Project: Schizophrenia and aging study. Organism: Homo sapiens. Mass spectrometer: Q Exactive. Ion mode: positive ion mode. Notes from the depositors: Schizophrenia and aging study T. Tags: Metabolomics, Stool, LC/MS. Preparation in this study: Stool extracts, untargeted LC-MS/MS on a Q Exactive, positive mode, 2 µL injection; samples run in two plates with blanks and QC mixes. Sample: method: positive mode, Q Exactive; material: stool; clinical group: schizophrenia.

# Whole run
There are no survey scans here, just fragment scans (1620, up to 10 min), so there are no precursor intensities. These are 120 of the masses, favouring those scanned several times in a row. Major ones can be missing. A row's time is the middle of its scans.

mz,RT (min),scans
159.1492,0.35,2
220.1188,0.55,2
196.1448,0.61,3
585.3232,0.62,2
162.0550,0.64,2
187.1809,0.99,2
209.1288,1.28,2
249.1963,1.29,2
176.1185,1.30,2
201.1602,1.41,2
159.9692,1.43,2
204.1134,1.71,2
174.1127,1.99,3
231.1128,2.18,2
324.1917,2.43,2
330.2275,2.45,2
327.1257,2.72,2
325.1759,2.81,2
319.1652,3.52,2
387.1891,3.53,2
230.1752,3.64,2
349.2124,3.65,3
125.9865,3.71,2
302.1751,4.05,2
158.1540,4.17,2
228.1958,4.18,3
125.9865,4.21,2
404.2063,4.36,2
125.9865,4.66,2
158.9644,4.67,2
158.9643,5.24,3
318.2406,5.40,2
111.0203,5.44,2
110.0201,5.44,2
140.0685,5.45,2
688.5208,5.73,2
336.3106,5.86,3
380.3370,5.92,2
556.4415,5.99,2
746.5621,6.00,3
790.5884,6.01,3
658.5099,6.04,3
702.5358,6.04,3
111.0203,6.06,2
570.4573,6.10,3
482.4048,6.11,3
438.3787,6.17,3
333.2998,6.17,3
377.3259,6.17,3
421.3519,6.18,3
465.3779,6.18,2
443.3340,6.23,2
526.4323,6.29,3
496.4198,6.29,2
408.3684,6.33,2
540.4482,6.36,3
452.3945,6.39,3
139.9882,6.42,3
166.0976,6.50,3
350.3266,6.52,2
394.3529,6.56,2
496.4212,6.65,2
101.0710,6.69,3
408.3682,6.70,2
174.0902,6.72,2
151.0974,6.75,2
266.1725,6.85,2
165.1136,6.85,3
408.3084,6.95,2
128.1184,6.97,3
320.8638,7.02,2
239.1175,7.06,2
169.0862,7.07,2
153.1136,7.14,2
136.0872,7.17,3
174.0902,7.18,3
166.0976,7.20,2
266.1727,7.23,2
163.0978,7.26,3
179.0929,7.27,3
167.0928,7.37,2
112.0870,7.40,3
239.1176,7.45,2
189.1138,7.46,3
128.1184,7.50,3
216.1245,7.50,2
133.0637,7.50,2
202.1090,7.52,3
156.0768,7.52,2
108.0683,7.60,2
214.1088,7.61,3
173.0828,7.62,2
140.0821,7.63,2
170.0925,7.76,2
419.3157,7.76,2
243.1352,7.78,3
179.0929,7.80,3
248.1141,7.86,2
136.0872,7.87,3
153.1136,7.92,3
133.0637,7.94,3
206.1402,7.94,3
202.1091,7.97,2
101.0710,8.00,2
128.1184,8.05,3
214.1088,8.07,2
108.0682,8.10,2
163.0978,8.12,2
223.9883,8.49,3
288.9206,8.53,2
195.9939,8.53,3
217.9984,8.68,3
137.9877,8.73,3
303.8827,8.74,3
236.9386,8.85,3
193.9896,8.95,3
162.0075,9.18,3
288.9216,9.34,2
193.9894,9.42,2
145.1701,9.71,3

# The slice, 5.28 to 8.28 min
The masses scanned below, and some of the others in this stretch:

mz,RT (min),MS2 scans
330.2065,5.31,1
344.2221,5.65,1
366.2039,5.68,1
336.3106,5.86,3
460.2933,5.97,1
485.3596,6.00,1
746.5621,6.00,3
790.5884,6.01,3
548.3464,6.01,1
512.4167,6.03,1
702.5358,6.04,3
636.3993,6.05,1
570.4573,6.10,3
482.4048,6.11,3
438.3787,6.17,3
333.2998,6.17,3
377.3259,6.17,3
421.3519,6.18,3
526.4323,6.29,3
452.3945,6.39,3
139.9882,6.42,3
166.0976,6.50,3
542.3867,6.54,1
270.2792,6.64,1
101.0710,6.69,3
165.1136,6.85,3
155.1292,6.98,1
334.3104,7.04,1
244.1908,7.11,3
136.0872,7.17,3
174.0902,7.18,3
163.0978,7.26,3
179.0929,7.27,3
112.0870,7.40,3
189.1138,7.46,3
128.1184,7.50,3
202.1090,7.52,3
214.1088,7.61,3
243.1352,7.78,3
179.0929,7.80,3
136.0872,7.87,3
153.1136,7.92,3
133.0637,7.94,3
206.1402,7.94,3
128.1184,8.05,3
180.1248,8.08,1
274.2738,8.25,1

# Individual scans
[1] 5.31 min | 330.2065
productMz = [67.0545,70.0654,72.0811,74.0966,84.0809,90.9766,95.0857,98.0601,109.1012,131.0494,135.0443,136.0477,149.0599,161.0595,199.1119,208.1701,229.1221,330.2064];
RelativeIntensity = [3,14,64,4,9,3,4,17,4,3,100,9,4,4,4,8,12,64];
Assigned product ions: 135.0443 C8H7O2+, 98.0601 C5H8NO+, 72.0811 C4H10N+. [M+H]+ of C20H27NO3; best candidate, uncertain: Piperamide-C9:1, O=C(CCCCCCC=Cc1ccc2c(c1)OCO2)N1CCCC1. Estimated probability 0.66. Class: Benzodioxoles.
Chance of each structure for C20H27NO3 [M+H]+: 66% Piperamide-C9:1, O=C(CCCCCCC=Cc1ccc2c(c1)OCO2)N1CCCC1; 34% something else

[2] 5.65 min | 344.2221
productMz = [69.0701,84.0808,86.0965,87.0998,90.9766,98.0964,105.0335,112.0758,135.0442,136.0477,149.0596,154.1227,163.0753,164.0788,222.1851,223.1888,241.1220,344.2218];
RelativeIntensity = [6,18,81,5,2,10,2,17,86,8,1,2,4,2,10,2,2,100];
Characteristic ions: 84.0808 tetrahydropyridinium (piperidine type). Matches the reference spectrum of Piperolein B. Formula C21H29NO3, ion [M+H]+, structure O=C(CCCCCCC=Cc1ccc2c(c1)OCO2)N1CCCCC1. Compound class: Benzodioxoles.

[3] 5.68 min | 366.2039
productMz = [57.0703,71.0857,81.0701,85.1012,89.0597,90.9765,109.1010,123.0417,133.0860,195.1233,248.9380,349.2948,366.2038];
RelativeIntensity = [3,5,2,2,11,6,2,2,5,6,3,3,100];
Elutes with scan 2, and together they fit one molecule, C21H29NO3, as [M+H]+ there and [M+Na]+ here. [M+Na]+ of C21H29NO3; best candidate, uncertain: Piperolein B, O=C(CCCCCCC=Cc1ccc2c(c1)OCO2)N1CCCCC1. Estimated probability 0.54. Class: Benzodioxoles. This ion alone may not settle the call.

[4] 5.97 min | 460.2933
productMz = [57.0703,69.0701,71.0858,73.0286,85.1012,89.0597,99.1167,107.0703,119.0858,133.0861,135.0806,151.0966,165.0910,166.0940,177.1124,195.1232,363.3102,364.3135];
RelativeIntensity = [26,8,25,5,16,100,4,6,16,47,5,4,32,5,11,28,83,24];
Tentatively CCCCCCCCCCCCOCCOCCOCCOCCOS(=O)(=O)O or a related isomer (C20H42O8S, [M+NH4]+). Estimated probability 0.53. Class: Organic sulfuric acids and derivatives.

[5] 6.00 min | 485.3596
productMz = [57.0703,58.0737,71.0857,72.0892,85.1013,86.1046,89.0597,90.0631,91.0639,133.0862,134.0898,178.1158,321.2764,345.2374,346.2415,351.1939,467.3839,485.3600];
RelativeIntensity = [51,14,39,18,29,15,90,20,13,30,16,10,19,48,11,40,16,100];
C29H50NaO4+; most likely C29H50O4 as [M+Na]+. No structure assigned. Estimated probability 0.85. Class: Prenol lipids. This ion alone may not settle the call.

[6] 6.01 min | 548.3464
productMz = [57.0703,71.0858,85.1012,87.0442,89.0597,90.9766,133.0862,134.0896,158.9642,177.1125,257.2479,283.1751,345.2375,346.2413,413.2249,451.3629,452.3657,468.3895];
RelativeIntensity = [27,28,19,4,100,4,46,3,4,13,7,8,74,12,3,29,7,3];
Tentatively CCCCCCCCCCCCOCCOCCOCCOCCOCCOCCOS(=O)(=O)O or a related isomer (C24H50O10S, [M+NH4]+). Estimated probability 0.54. Class: Organic sulfuric acids and derivatives. This scan alone may not settle the call.

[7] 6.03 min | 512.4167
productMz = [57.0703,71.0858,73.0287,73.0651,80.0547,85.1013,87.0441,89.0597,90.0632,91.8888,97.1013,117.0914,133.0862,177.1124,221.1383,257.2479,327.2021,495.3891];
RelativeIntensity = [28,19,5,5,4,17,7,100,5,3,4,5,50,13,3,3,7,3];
Assigned ions: 133.0862 C6H13O3+, 89.0597 C4H9O2+, 71.0858 C5H11+, 57.0703 C4H9+. Tentatively Dodecylheptaglycol, CCCCCCCCCCCCOCCOCCOCCOCCOCCOCCOCCO or a related isomer (C26H54O8, [M+NH4]+). Estimated probability 0.54. Class: Organooxygen compounds.

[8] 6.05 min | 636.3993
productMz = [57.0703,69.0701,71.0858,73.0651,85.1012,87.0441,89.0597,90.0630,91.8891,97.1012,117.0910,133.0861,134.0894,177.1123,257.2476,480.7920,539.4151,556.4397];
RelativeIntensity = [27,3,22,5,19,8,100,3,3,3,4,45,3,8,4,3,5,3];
Fragment formulas: 133.0861 C6H13O3+, 89.0597 C4H9O2+. C28H62NO12S+; most likely C28H58O12S as [M+NH4]+. No structure assigned. Estimated probability 0.82. Class: Organic sulfuric acids and derivatives.
Chance of each structure for C28H58O12S [M+NH4]+: 50% CCCCCCCCCCCCOCCOCCOCCOCCOCCOCCOCCOCCOS(=O)(=O)O; 50% something else

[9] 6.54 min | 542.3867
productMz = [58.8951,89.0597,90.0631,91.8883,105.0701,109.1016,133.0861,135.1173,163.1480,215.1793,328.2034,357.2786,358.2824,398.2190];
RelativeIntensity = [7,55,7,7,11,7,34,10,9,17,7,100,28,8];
Fragments with one fitting formula: 163.1480 C12H19+, 135.1173 C10H15+, 133.0861 C6H13O3+, 105.0701 C8H9+, 89.0597 C4H9O2+. No confident formula. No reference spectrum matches.

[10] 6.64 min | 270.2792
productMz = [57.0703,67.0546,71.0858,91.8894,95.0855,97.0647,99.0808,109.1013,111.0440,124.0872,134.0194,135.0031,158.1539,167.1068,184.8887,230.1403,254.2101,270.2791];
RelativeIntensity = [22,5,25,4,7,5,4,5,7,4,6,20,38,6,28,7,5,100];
Fragment formulas: 158.1539 C9H20NO+, 71.0858 C5H11+. C17H36NO+; most likely C17H35NO as [M+H]+. No structure assigned. Estimated probability 0.94.
Chance of each structure for C17H35NO [M+H]+: 14% N-octylnonanamide, CCCCCCCCNC(=O)CCCCCCCC; 12% N,N-bis(2-ethylhexyl)formamide, CCCCC(CC)CN(C=O)CC(CC)CCCC; 4% N,N-dioctylformamide, CCCCCCCCN(C=O)CCCCCCCC; 4% 7-methyl-N-octyloctanamide, CCCCCCCCNC(=O)CCCCCC(C)C; 66% something else

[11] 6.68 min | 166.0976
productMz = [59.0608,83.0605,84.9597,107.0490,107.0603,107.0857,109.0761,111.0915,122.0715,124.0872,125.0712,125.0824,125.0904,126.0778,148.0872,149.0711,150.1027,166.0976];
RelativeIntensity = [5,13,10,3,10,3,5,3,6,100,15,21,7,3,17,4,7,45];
Fragments: 148.0872 C8H10N3+, 125.0712 C6H9N2O+, 124.0872 C6H10N3+, 122.0715 C6H8N3+, 107.0603 C6H7N2+, 83.0605 C4H7N2+. C8H12N3O+; most likely C8H11N3O as [M+H]+. No structure assigned. Estimated probability 0.88.
Chance of each structure for C8H11N3O [M+H]+: 9% N-(2,5-dimethylpyrimidin-4-yl)acetamide, CC(=O)Nc1nc(C)ncc1C (in silico); 4% CC(=O)Nc1cnc(C)nc1C (in silico); 4% CC(=O)Nc1nc(C)cnc1C (in silico); 83% something else

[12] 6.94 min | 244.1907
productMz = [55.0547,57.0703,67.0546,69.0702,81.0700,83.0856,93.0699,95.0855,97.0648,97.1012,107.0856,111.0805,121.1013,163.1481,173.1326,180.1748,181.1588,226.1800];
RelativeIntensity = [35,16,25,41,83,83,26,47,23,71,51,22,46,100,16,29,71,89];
Fragments: 226.1800 C13H24NO2+, 163.1481 C12H19+. Level 3: related to the [M+H]+ ion of Brassylic acid, O=C(O)CCCCCCCCCCCC(=O)O, with +HN -O (-0.9840 Da). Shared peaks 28, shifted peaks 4. That gives C13H25NO3 ([M+H]+). Reads as O replaced by NH (such as acid to amide). The link is tentative.

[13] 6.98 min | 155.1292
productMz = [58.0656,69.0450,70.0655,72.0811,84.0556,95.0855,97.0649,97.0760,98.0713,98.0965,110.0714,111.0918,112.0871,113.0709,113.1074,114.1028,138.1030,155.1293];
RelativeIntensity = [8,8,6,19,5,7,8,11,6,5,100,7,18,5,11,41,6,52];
Assigned product ions: 114.1028 C5H12N3+, 113.1074 C6H13N2+, 112.0871 C5H10N3+, 110.0714 C5H8N3+, 97.0760 C5H9N2+, 72.0811 C4H10N+. The ion is C7H15N4+. Estimated probability 1.00.

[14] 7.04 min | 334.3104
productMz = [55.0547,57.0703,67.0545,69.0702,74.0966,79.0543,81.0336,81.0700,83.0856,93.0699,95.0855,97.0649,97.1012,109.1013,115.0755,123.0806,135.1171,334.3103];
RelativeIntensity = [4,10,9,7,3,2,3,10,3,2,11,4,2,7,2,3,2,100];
Assigned ions: 109.1013 C8H13+, 95.0855 C7H11+, 81.0700 C6H9+, 69.0702 C5H9+, 67.0545 C5H7+, 57.0703 C4H9+. The ion is C22H40NO+. Estimated probability 1.00.

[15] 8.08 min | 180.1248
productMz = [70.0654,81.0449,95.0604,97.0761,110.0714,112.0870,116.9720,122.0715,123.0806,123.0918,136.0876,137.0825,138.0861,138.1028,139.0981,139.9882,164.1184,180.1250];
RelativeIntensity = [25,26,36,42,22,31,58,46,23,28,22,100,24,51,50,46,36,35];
The ion is C8H14N5+. Estimated probability 0.99.

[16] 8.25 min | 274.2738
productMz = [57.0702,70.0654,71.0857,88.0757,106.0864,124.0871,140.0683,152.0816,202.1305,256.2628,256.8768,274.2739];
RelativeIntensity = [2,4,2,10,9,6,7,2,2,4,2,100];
Assigned product ions: 256.2628 C16H34NO+, 71.0857 C5H11+, 57.0702 C4H9+. The ion is C16H36NO2+. Estimated probability 0.93.

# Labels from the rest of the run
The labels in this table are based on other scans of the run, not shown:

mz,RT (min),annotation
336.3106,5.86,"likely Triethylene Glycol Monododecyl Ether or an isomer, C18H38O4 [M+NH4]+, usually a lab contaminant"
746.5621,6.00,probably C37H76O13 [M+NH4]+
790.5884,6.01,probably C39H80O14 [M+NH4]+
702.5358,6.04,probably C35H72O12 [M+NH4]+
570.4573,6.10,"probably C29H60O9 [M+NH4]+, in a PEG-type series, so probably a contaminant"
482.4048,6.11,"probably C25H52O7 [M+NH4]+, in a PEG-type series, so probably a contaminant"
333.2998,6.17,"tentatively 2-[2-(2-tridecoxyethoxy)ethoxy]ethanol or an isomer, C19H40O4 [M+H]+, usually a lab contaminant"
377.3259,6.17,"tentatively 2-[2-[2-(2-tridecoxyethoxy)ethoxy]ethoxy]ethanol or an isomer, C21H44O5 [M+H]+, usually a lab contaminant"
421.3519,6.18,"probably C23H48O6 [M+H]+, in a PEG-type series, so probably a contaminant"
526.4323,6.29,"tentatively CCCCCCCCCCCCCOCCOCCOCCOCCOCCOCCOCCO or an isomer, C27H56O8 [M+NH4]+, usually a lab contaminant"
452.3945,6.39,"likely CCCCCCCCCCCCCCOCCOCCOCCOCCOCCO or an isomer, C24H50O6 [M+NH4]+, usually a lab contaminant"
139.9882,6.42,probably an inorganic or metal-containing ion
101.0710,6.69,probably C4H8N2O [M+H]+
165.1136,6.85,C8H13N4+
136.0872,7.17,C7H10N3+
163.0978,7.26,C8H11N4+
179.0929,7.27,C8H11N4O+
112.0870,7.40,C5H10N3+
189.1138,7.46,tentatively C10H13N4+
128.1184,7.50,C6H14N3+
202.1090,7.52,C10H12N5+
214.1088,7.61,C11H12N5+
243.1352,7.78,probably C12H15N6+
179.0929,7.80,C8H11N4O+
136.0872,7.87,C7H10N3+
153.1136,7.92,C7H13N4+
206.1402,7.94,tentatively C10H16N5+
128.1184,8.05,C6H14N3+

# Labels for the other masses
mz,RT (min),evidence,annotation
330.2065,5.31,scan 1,"tentatively Piperamide-C9:1, C20H27NO3 [M+H]+"
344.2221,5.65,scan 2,"putatively Piperolein B, C21H29NO3 [M+H]+"
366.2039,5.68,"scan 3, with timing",probably [M+Na]+ of the molecule that gives 344.2221 (putatively Piperolein B)
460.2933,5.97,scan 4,"tentatively CCCCCCCCCCCCOCCOCCOCCOCCOS(=O)(=O)O or an isomer, C20H42O8S [M+NH4]+, usually a lab contaminant"
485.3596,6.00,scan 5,probably C29H50O4 [M+Na]+
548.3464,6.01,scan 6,"tentatively CCCCCCCCCCCCOCCOCCOCCOCCOCCOCCOS(=O)(=O)O or an isomer, C24H50O10S [M+NH4]+, usually a lab contaminant"
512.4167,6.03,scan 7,"tentatively Dodecylheptaglycol or an isomer, C26H54O8 [M+NH4]+, usually a lab contaminant"
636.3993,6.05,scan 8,probably C28H58O12S [M+NH4]+
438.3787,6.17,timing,"probably [M+NH4]+ of the molecule that gives 421.3519 (C23H48O6), in a PEG-type series, so probably a contaminant"
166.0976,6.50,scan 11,probably C8H11N3O [M+H]+
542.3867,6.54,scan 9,unknown
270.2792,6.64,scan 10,probably C17H35NO [M+H]+
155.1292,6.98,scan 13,C7H15N4+
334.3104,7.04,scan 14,C22H40NO+
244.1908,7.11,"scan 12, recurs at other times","probably C13H25NO3 [M+H]+ (perhaps background, or a peak's tail)"
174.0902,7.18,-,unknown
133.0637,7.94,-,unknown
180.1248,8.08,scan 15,C8H14N5+
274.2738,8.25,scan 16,C16H36NO2+

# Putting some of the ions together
- At 5.65 min, 2 masses probably come from one molecule, putatively Piperolein B (C21H29NO3): 344.2221 [M+H]+ and 366.2039 [M+Na]+.
- At 6.18 min, 2 masses probably come from one molecule, C23H48O6, in a PEG-type series, so probably a contaminant: 421.3519 [M+H]+ and 438.3787 [M+NH4]+.